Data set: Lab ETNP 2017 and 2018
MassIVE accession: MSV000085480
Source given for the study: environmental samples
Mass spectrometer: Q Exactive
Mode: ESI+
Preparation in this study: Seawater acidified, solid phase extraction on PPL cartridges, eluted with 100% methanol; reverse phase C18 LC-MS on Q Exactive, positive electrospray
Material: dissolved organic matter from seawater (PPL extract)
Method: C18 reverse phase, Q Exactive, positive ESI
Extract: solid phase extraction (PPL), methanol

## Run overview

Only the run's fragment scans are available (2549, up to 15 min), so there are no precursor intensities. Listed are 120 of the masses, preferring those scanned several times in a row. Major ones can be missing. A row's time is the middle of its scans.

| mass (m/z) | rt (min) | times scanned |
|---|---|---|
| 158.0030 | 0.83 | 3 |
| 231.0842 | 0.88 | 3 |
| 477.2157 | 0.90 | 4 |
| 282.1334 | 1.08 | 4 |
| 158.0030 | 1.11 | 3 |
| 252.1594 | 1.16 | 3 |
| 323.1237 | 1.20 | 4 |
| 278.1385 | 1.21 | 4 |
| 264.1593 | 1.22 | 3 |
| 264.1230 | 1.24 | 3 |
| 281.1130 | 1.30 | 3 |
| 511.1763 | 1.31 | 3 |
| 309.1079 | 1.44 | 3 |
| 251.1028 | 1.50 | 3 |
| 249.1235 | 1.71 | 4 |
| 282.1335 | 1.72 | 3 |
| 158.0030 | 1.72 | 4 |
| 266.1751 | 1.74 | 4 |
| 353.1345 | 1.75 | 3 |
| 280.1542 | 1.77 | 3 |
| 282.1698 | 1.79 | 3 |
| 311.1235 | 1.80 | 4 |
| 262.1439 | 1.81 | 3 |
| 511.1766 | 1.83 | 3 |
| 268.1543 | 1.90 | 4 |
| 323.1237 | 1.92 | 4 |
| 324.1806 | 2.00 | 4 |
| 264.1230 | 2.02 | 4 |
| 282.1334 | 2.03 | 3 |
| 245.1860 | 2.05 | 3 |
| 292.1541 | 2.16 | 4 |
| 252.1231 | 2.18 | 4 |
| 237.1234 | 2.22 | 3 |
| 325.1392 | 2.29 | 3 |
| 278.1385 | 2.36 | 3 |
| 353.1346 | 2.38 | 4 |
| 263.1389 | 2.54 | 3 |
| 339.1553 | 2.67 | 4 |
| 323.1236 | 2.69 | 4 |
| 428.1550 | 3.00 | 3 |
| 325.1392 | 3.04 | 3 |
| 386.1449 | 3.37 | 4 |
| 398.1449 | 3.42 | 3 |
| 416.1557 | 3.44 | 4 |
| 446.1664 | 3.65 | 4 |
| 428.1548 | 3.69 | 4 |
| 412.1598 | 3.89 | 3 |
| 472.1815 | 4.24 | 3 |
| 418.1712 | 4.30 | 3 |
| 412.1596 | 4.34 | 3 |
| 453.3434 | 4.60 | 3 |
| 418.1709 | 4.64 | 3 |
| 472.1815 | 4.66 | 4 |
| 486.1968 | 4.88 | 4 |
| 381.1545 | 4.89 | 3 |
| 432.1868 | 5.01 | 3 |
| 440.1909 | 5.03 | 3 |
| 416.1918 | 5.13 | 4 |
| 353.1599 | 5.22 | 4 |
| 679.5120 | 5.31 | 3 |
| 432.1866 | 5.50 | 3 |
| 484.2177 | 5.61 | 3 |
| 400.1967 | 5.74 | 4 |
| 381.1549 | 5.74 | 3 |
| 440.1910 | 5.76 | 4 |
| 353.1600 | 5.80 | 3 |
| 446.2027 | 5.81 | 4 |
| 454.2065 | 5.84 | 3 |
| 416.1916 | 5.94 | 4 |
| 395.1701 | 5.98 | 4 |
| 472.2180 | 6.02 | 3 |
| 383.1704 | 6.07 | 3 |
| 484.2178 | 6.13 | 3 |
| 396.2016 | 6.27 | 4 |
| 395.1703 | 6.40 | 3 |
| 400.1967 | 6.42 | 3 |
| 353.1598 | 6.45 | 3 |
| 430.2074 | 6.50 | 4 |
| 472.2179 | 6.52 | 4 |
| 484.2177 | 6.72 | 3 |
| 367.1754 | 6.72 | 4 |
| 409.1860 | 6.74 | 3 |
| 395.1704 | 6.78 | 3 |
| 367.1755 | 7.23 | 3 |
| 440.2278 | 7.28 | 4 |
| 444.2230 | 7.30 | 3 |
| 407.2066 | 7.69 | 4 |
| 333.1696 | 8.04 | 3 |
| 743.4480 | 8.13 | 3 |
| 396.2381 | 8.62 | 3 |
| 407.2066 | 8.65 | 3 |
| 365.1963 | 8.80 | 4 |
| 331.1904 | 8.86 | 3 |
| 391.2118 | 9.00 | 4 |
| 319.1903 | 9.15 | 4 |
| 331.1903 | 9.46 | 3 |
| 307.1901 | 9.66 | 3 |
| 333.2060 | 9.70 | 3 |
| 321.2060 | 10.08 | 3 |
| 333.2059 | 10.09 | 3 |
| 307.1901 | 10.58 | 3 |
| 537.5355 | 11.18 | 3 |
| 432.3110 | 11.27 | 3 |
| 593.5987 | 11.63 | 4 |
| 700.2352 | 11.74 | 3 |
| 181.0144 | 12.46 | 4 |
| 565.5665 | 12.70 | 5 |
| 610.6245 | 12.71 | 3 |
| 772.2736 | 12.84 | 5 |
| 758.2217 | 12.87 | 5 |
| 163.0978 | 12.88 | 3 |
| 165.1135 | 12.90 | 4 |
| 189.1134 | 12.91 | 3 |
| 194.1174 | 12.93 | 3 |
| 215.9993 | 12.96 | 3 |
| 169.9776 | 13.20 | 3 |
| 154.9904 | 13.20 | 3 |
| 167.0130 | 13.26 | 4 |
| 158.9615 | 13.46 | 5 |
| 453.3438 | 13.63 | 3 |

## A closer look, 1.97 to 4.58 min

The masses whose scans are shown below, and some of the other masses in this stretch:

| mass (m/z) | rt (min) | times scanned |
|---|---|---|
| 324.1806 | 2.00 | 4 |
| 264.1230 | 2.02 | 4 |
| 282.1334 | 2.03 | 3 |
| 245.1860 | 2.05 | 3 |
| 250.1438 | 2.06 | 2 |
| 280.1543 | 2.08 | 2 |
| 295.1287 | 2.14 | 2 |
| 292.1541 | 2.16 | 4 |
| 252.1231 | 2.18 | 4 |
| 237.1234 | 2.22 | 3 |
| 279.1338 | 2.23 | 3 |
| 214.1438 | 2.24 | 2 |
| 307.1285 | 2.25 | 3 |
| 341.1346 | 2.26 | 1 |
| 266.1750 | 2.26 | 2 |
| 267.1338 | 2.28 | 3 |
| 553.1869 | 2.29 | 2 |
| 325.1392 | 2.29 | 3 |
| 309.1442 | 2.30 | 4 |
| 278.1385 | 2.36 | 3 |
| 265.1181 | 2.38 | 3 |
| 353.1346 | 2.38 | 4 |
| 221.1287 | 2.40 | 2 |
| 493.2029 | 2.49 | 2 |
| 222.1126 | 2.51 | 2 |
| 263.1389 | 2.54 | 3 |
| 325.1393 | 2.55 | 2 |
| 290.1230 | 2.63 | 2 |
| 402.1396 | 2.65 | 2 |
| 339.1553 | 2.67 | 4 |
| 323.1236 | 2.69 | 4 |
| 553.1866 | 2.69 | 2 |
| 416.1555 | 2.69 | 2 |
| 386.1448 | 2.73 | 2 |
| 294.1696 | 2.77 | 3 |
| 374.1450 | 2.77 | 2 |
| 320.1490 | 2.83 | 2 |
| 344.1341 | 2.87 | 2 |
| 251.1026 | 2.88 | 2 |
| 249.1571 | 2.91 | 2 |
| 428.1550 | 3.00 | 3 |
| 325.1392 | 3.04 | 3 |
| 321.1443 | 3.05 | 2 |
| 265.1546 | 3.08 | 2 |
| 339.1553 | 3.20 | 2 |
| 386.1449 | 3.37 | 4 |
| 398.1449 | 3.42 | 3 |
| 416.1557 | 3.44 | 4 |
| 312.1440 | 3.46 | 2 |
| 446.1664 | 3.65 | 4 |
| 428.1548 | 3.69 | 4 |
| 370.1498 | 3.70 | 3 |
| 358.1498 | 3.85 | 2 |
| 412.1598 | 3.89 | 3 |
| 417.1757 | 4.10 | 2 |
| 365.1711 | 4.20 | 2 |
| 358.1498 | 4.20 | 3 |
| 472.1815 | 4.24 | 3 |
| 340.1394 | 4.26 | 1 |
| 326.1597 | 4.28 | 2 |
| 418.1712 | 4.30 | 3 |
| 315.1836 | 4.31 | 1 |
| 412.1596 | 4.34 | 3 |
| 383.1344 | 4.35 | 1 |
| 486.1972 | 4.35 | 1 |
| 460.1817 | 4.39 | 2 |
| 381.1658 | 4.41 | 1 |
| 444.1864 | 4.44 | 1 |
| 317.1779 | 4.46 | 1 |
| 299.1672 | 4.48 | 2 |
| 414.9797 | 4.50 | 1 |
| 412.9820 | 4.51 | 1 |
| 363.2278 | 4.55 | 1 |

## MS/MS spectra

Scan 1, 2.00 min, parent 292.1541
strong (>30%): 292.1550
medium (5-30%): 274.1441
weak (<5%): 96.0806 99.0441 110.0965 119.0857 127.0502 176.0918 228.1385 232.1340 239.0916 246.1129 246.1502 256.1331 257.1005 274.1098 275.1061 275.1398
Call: Likely formula C16H21NO4 ([M+H]+, ion C16H22NO4+). Confidence 0.90.
Chance of each structure for C16H21NO4 [M+H]+: 18% O=C1CC2CC3C(=O)C4(O)N5CCCC13C4(C2)C(O)CC5; 12% O=C1C=C2C(O)(CCCN3CCC4=CCC(O)CC423)CO1; 70% something else
Peaks: 96.0806 C6H10N+; 99.0441 C5H7O2+; 110.0965 C7H12N+; 119.0857 C9H11+; 176.0918 C7H14NO4+; 228.1385 C15H18NO+; 232.1340 C14H18NO2+; 246.1129 C14H16NO3+; 256.1331 C16H18NO2+; 274.1441 C16H20NO3+; 292.1550 C16H22NO4+ (precursor)

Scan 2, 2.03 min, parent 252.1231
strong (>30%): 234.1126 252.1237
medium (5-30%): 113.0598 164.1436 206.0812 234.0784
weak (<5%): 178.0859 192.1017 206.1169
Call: Likely formula C13H17NO4 ([M+H]+, ion C13H18NO4+). Confidence 0.92.
Peaks: 113.0598 C6H9O2+; 164.1436 C11H18N+; 178.0859 C10H12NO2+; 192.1017 C11H14NO2+; 206.0812 C11H12NO3+; 206.1169 C12H16NO2+; 234.1126 C13H16NO3+; 252.1237 C13H18NO4+ (precursor)

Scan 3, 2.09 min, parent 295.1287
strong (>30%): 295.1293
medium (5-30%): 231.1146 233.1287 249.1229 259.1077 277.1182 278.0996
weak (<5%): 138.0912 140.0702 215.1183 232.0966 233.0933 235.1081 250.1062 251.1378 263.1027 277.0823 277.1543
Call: Ion formula C14H19N2O5+; adduct and structure open. Confidence 1.00.
Peaks: 138.0912 C8H12NO+; 140.0702 C7H10NO2+; 215.1183 C13H15N2O+; 232.0966 C13H14NO3+; 233.1287 C13H17N2O2+; 235.1081 C12H15N2O3+; 249.1229 C13H17N2O3+; 259.1077 C14H15N2O3+; 263.1027 C13H15N2O4+; 277.1182 C14H17N2O4+; 295.1293 C14H19N2O5+ (precursor)

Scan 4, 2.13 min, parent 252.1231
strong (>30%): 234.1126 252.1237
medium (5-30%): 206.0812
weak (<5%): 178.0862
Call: Likely formula C13H17NO4 ([M+H]+, ion C13H18NO4+). Confidence 0.95.
Peaks: 178.0862 C10H12NO2+; 206.0812 C11H12NO3+; 234.1126 C13H16NO3+; 252.1237 C13H18NO4+ (precursor)

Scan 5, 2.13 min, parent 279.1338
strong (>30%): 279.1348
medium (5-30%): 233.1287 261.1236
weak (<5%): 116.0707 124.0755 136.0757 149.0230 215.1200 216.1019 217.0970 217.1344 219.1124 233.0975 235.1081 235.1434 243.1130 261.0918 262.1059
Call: Ion formula C14H19N2O4+; adduct and structure open. Confidence 0.99.
Peaks: 116.0707 C5H10NO2+; 124.0755 C7H10NO+; 136.0757 C8H10NO+; 149.0230 C8H5O3+; 216.1019 C13H14NO2+; 217.0970 C12H13N2O2+; 217.1344 C13H17N2O+; 219.1124 C12H15N2O2+; 233.1287 C13H17N2O2+; 235.1081 C12H15N2O3+; 235.1434 C13H19N2O2+; 243.1130 C14H15N2O2+; 261.1236 C14H17N2O3+; 279.1348 C14H19N2O4+ (precursor)

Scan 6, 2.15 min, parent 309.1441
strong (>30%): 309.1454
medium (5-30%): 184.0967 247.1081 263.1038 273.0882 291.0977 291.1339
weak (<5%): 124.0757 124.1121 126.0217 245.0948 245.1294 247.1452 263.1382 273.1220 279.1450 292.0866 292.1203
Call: Ion formula C15H21N2O5+; adduct and structure open. Confidence 0.99.
Peaks: 124.0757 C7H10NO+; 124.1121 C8H14N+; 184.0967 C9H14NO3+; 245.1294 C14H17N2O2+; 247.1081 C13H15N2O3+; 263.1382 C14H19N2O3+; 291.1339 C15H19N2O4+; 309.1454 C15H21N2O5+ (precursor)

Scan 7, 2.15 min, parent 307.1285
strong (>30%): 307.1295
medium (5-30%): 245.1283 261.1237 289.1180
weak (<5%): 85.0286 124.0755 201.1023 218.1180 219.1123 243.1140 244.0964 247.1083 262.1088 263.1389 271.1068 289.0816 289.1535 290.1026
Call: Ion formula C15H19N2O5+; adduct and structure open. Confidence 0.99.
Peaks: 85.0286 C4H5O2+; 124.0755 C7H10NO+; 201.1023 C12H13N2O+; 218.1180 C13H16NO2+; 219.1123 C12H15N2O2+; 244.0964 C14H14NO3+; 245.1283 C14H17N2O2+; 247.1083 C13H15N2O3+; 261.1237 C14H17N2O3+; 263.1389 C14H19N2O3+; 271.1068 C15H15N2O3+; 289.1180 C15H17N2O4+; 290.1026 C15H16NO5+; 307.1295 C15H19N2O5+ (precursor)

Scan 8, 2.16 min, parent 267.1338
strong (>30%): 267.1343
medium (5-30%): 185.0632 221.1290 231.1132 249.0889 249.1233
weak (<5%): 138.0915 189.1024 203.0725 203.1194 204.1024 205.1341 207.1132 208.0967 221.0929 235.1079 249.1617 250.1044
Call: Ion formula C13H19N2O4+; adduct and structure open. Confidence 0.95.
Peaks: 138.0915 C8H12NO+; 189.1024 C11H13N2O+; 204.1024 C12H14NO2+; 205.1341 C12H17N2O+; 207.1132 C11H15N2O2+; 208.0967 C11H14NO3+; 221.0929 C11H13N2O3+; 221.1290 C12H17N2O2+; 231.1132 C13H15N2O2+; 235.1079 C12H15N2O3+; 249.1233 C13H17N2O3+; 267.1343 C13H19N2O4+ (precursor)

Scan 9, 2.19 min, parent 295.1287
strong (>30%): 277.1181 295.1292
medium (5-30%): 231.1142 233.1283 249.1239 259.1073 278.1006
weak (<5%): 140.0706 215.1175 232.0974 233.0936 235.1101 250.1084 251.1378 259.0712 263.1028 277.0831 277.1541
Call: Ion formula C14H19N2O5+; adduct and structure open. Confidence 1.00.
Peaks: 140.0706 C7H10NO2+; 215.1175 C13H15N2O+; 232.0974 C13H14NO3+; 233.1283 C13H17N2O2+; 249.1239 C13H17N2O3+; 250.1084 C13H16NO4+; 259.1073 C14H15N2O3+; 263.1028 C13H15N2O4+; 277.1181 C14H17N2O4+; 295.1292 C14H19N2O5+ (precursor)

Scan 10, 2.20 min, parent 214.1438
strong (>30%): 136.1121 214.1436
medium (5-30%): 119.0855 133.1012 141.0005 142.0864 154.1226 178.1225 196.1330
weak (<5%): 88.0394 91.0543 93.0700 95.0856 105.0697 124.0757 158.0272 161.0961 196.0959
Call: Ion formula C11H20NO3+; adduct and structure open. Confidence 1.00.
Peaks: 88.0394 C3H6NO2+; 91.0543 C7H7+; 93.0700 C7H9+; 95.0856 C7H11+; 105.0697 C8H9+; 119.0855 C9H11+; 124.0757 C7H10NO+; 136.1121 C9H14N+; 142.0864 C7H12NO2+; 154.1226 C9H16NO+; 161.0961 C11H13O+; 178.1225 C11H16NO+; 196.1330 C11H18NO2+; 214.1436 C11H20NO3+ (precursor)

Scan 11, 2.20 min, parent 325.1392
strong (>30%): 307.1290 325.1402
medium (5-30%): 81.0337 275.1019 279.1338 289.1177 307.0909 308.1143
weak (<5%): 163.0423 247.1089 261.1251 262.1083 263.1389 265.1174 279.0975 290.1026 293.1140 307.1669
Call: Likely formula C15H20N2O6 ([M+H]+, ion C15H21N2O6+). Confidence 0.75.
Peaks: 81.0337 C5H5O+; 262.1083 C14H16NO4+; 263.1389 C14H19N2O3+; 265.1174 C13H17N2O4+; 275.1019 C14H15N2O4+; 279.0975 C13H15N2O5+; 279.1338 C14H19N2O4+; 289.1177 C15H17N2O4+; 290.1026 C15H16NO5+; 293.1140 C14H17N2O5+; 307.1290 C15H19N2O5+; 325.1402 C15H21N2O6+ (precursor)

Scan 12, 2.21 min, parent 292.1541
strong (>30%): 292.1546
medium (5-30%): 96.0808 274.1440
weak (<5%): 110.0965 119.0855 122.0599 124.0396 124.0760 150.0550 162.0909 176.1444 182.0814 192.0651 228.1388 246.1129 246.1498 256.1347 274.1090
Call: Likely formula C16H21NO4 ([M+H]+, ion C16H22NO4+). Confidence 0.76.
Peaks: 96.0808 C6H10N+; 110.0965 C7H12N+; 119.0855 C9H11+; 122.0599 C7H8NO+; 124.0396 C6H6NO2+; 124.0760 C7H10NO+; 150.0550 C8H8NO2+; 162.0909 C10H12NO+; 182.0814 C9H12NO3+; 192.0651 C10H10NO3+; 228.1388 C15H18NO+; 246.1129 C14H16NO3+; 246.1498 C15H20NO2+; 274.1440 C16H20NO3+; 292.1546 C16H22NO4+ (precursor)

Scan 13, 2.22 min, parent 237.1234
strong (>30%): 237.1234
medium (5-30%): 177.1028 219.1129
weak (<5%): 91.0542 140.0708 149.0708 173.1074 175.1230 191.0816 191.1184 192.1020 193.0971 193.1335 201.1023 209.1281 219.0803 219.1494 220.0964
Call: Ion formula C12H17N2O3+; adduct and structure open. Confidence 0.99.
Peaks: 91.0542 C7H7+; 140.0708 C7H10NO2+; 149.0708 C8H9N2O+; 173.1074 C11H13N2+; 175.1230 C11H15N2+; 177.1028 C10H13N2O+; 191.0816 C10H11N2O2+; 191.1184 C11H15N2O+; 192.1020 C11H14NO2+; 193.0971 C10H13N2O2+; 193.1335 C11H17N2O+; 201.1023 C12H13N2O+; 209.1281 C11H17N2O2+; 219.1129 C12H15N2O2+; 220.0964 C12H14NO3+; 237.1234 C12H17N2O3+ (precursor)

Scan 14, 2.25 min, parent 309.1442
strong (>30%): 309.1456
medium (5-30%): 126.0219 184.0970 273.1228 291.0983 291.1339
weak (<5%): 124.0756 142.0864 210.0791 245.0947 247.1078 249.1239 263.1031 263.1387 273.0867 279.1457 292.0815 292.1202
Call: Ion formula C15H21N2O5+; adduct and structure open. Confidence 0.98.
Peaks: 124.0756 C7H10NO+; 142.0864 C7H12NO2+; 184.0970 C9H14NO3+; 210.0791 C13H10N2O+•; 247.1078 C13H15N2O3+; 249.1239 C13H17N2O3+; 263.1031 C13H15N2O4+; 263.1387 C14H19N2O3+; 273.1228 C15H17N2O3+; 291.1339 C15H19N2O4+; 309.1456 C15H21N2O5+ (precursor)

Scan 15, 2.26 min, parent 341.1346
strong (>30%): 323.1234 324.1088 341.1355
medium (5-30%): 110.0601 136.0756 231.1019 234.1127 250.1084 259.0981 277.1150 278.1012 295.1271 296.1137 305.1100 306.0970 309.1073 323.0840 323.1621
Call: Ion formula C15H21N2O7+; adduct and structure open. Confidence 0.95.
Peaks: 110.0601 C6H8NO+; 136.0756 C8H10NO+; 231.1019 C14H15O3+; 234.1127 C13H16NO3+; 250.1084 C13H16NO4+; 278.1012 C14H16NO5+; 296.1137 C14H18NO6+; 306.0970 C15H16NO6+; 309.1073 C14H17N2O6+; 323.1234 C15H19N2O6+; 324.1088 C15H18NO7+; 341.1355 C15H21N2O7+ (precursor)

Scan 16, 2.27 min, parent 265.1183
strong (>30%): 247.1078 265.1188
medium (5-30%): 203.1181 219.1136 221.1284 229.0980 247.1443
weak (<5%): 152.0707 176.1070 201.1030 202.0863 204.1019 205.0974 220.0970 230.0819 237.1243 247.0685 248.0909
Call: Ion formula C13H17N2O4+; adduct and structure open. Confidence 1.00.
Peaks: 152.0707 C8H10NO2+; 176.1070 C11H14NO+; 201.1030 C12H13N2O+; 202.0863 C12H12NO2+; 203.1181 C12H15N2O+; 204.1019 C12H14NO2+; 205.0974 C11H13N2O2+; 219.1136 C12H15N2O2+; 220.0970 C12H14NO3+; 221.1284 C12H17N2O2+; 229.0980 C13H13N2O2+; 230.0819 C13H12NO3+; 237.1243 C12H17N2O3+; 247.1078 C13H15N2O3+; 248.0909 C13H14NO4+; 265.1188 C13H17N2O4+ (precursor)

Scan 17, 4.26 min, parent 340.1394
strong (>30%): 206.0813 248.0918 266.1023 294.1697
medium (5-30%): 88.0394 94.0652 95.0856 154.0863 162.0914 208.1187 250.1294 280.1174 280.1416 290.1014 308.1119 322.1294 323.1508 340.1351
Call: Likely formula C16H21NO7 ([M+H]+, ion C16H22NO7+). Confidence 0.70.
Peaks: 88.0394 C3H6NO2+; 94.0652 C6H8N+; 95.0856 C7H11+; 154.0863 C8H12NO2+; 162.0914 C10H12NO+; 206.0813 C11H12NO3+; 208.1187 C8H18NO5+; 248.0918 C13H14NO4+; 266.1023 C13H16NO5+; 280.1174 C14H18NO5+; 290.1014 C15H16NO5+; 308.1119 C15H18NO6+; 322.1294 C16H20NO6+; 340.1351 C16H22NO7+ (precursor)

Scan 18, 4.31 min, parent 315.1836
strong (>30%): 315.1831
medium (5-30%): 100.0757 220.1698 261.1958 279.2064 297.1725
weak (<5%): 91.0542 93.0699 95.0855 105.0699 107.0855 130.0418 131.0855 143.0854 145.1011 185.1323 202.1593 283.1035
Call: Formula candidates: C16H28ClN2O2+ 0.15. Neutral losses: H2O to 297.1725, HCl to 279.2064. Fragments with one fitting formula: 145.1011 C11H13+, 143.0854 C11H11+, 131.0855 C10H11+, 107.0855 C8H11+, 105.0699 C8H9+, 100.0757 C5H10NO+, 95.0855 C7H11+, 93.0699 C7H9+, 91.0542 C7H7+. Commonly read as 91.0542 (benzyl or tropylium), though other structures fit.

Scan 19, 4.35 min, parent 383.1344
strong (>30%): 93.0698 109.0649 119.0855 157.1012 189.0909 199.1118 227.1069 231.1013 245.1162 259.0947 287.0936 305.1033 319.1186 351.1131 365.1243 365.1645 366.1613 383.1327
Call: Likely formula C18H22O9 ([M+H]+, ion C18H23O9+). Confidence 0.83.
Peaks: 93.0698 C7H9+; 109.0649 C7H9O+; 119.0855 C9H11+; 157.1012 C12H13+; 189.0909 C12H13O2+; 199.1118 C14H15O+; 227.1069 C15H15O2+; 231.1013 C14H15O3+; 245.1162 C15H17O3+; 319.1186 C17H19O6+; 365.1243 C18H21O8+; 383.1327 C18H23O9+ (precursor)

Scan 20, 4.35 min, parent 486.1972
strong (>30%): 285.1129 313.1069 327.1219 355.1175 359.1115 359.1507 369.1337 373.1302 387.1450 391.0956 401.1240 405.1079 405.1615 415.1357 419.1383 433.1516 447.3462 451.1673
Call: Ion formula C22H32NO11+; adduct and structure open.

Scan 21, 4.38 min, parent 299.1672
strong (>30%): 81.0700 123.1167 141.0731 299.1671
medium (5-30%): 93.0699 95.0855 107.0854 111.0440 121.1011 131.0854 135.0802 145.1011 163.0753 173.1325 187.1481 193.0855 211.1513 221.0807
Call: Ion formula probably C16H27O3S+. A better scan would help confirm this. Confidence 0.65.
Peaks: 81.0700 C6H9+; 93.0699 C7H9+; 95.0855 C7H11+; 107.0854 C8H11+; 111.0440 C6H7O2+; 121.1011 C9H13+; 123.1167 C9H15+; 131.0854 C10H11+; 135.0802 C9H11O+; 141.0731 C8H13S+; 145.1011 C11H13+; 163.0753 C10H11O2+; 173.1325 C13H17+; 187.1481 C14H19+; 193.0855 C11H13O3+; 211.1513 C13H23S+; 299.1671 C16H27O3S+ (precursor)

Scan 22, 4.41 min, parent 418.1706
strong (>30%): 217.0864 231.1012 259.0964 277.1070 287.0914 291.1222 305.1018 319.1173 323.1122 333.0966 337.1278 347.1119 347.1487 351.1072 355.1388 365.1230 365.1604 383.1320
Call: Likely formula C18H24O10 ([M+NH4]+, ion C18H28NO10+). Confidence 0.94.
Peaks: 217.0864 C13H13O3+; 259.0964 C15H15O4+; 277.1070 C15H17O5+; 287.0914 C16H15O5+; 291.1222 C16H19O5+; 305.1018 C16H17O6+; 319.1173 C17H19O6+; 323.1122 C16H19O7+; 333.0966 C17H17O7+; 337.1278 C17H21O7+; 347.1119 C18H19O7+; 351.1072 C17H19O8+; 355.1388 C17H23O8+; 365.1230 C18H21O8+

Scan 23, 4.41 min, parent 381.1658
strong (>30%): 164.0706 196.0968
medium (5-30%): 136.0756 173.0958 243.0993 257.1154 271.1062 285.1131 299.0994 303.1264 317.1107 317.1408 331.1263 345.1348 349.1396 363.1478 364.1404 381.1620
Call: Reads as calcium adduct ion (CaC12H29N4O7+). Confidence 0.51.

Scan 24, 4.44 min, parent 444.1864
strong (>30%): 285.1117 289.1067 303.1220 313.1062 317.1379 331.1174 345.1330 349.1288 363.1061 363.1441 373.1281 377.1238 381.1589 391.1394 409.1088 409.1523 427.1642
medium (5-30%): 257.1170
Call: Likely formula C20H26O10 ([M+NH4]+, ion C20H30NO10+). Confidence 0.96.
Peaks: 285.1117 C17H17O4+; 303.1220 C17H19O5+; 313.1062 C18H17O5+; 317.1379 C18H21O5+; 331.1174 C18H19O6+; 345.1330 C19H21O6+; 349.1288 C18H21O7+; 363.1061 C18H19O8+; 363.1441 C19H23O7+; 373.1281 C20H21O7+; 377.1238 C19H21O8+; 391.1394 C20H23O8+

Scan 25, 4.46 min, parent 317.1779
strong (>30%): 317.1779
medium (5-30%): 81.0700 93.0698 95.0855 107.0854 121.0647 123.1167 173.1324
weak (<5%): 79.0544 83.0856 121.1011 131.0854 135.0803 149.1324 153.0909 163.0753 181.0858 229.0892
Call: Formula candidates: C16H29O4S+ 0.52. If right, neutral C16H28O4S, [M+H]+. Assuming C16H29O4S+: fragment formulas: 229.0892 C11H17O3S+, 181.0858 C10H13O3+, 173.1324 C13H17+, 163.0753 C10H11O2+, 153.0909 C9H13O2+, 149.1324 C11H17+, 135.0803 C9H11O+, 131.0854 C10H11+, 123.1167 C9H15+, 121.1011 C9H13+, 121.0647 C8H9O+, 107.0854 C8H11+, 95.0855 C7H11+, 93.0698 C7H9+, 83.0856 C6H11+, 81.0700 C6H9+, 79.0544 C6H7+.

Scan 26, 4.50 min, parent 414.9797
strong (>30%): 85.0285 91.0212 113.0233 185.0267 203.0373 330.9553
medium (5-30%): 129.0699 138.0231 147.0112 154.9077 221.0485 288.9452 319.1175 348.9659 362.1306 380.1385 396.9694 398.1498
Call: Neutral losses: H2O to 396.9694. Fragments with one fitting formula: 129.0699 C10H9+, 113.0233 C5H5O3+, 85.0285 C4H5O2+.

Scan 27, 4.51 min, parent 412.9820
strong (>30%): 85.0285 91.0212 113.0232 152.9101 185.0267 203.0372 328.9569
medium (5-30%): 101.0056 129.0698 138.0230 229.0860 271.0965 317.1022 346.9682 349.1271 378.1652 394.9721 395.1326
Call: Neutral losses: H2O to 394.9721. Fragments with one fitting formula: 129.0698 C10H9+, 113.0232 C5H5O3+, 85.0285 C4H5O2+.

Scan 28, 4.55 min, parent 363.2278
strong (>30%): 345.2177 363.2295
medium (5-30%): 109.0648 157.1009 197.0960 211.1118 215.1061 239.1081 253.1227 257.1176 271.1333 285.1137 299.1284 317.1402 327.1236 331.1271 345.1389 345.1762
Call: Neutral losses: H2O to 345.2177. Fragments with one fitting formula: 157.1009 C12H13+, 109.0648 C7H9O+.

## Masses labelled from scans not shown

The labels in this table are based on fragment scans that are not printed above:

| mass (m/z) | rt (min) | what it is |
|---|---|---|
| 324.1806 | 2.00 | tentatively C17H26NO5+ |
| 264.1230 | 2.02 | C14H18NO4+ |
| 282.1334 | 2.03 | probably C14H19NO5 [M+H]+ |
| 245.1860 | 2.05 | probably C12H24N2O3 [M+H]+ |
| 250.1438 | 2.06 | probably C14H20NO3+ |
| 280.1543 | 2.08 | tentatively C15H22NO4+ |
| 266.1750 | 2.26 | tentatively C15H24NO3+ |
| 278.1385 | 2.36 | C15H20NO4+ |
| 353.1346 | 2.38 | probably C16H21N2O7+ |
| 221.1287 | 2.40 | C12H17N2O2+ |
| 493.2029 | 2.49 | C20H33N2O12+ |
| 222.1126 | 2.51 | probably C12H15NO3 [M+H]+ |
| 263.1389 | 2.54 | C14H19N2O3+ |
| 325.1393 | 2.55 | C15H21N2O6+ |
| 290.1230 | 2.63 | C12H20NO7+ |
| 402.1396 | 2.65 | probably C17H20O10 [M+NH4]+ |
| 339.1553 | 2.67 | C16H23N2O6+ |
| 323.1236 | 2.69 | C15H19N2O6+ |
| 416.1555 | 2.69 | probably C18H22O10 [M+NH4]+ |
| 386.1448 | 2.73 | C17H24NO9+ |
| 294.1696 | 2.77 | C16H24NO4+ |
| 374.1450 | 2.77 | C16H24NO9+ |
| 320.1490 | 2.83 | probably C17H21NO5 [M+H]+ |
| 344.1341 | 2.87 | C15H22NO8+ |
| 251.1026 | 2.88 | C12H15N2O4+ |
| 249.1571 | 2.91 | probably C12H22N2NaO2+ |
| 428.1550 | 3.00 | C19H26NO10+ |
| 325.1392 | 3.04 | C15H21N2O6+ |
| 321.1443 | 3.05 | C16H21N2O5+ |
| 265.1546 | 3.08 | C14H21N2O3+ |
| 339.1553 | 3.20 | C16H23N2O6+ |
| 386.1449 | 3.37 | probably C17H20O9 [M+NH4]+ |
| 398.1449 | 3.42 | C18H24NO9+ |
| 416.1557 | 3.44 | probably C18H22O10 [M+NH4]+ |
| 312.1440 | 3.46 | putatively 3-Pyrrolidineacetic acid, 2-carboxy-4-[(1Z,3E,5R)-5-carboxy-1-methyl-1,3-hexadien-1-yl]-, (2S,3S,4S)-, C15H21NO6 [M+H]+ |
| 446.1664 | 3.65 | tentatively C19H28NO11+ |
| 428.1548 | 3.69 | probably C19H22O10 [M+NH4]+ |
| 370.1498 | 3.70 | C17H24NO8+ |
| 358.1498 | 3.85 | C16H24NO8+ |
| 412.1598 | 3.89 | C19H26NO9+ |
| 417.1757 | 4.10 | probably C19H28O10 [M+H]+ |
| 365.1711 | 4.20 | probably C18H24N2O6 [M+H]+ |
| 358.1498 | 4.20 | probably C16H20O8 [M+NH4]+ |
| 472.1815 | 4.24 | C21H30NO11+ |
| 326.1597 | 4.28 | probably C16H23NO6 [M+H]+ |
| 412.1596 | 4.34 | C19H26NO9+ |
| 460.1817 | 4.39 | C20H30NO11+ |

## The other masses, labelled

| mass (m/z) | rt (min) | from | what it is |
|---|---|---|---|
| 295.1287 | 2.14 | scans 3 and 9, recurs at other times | C14H19N2O5+ (perhaps background, or a peak's tail) |
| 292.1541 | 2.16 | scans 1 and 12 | probably C16H21NO4 [M+H]+ |
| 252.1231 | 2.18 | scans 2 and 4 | probably C13H17NO4 [M+H]+ |
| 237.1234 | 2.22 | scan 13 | C12H17N2O3+ |
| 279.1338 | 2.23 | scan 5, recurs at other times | C14H19N2O4+ (perhaps background, or a peak's tail) |
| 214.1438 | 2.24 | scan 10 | C11H20NO3+ |
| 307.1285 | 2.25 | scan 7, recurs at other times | C15H19N2O5+ (perhaps background, or a peak's tail) |
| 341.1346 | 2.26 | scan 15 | C15H21N2O7+ |
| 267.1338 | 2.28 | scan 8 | C13H19N2O4+ |
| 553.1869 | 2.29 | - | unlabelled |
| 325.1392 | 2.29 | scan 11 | probably C15H20N2O6 [M+H]+ |
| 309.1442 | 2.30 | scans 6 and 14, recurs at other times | C15H21N2O5+ (perhaps background, or a peak's tail) |
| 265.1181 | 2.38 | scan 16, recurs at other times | C13H17N2O4+ (perhaps background, or a peak's tail) |
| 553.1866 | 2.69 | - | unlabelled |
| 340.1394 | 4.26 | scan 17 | probably C16H21NO7 [M+H]+ |
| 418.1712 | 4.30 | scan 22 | probably C18H24O10 [M+NH4]+ |
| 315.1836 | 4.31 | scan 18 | unlabelled |
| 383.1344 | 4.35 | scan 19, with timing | probably [M+H-H2O]+ of the molecule that gives 418.1712 (C18H24O10) |
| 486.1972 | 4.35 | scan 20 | probably C22H32NO11+ |
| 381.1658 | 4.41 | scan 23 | probably a calcium adduct ion |
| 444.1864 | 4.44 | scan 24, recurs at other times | probably C20H26O10 [M+NH4]+ (perhaps background, or a peak's tail) |
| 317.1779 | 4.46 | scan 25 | unlabelled |
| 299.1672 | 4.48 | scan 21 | tentatively C16H27O3S+ |
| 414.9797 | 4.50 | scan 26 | unlabelled |
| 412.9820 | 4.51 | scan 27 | unlabelled |
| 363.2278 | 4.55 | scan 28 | unlabelled |

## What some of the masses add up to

- At 4.30 min, 2 masses probably come from one molecule, C18H24O10: 418.1712 [M+NH4]+ and 383.1344 [M+H-H2O]+.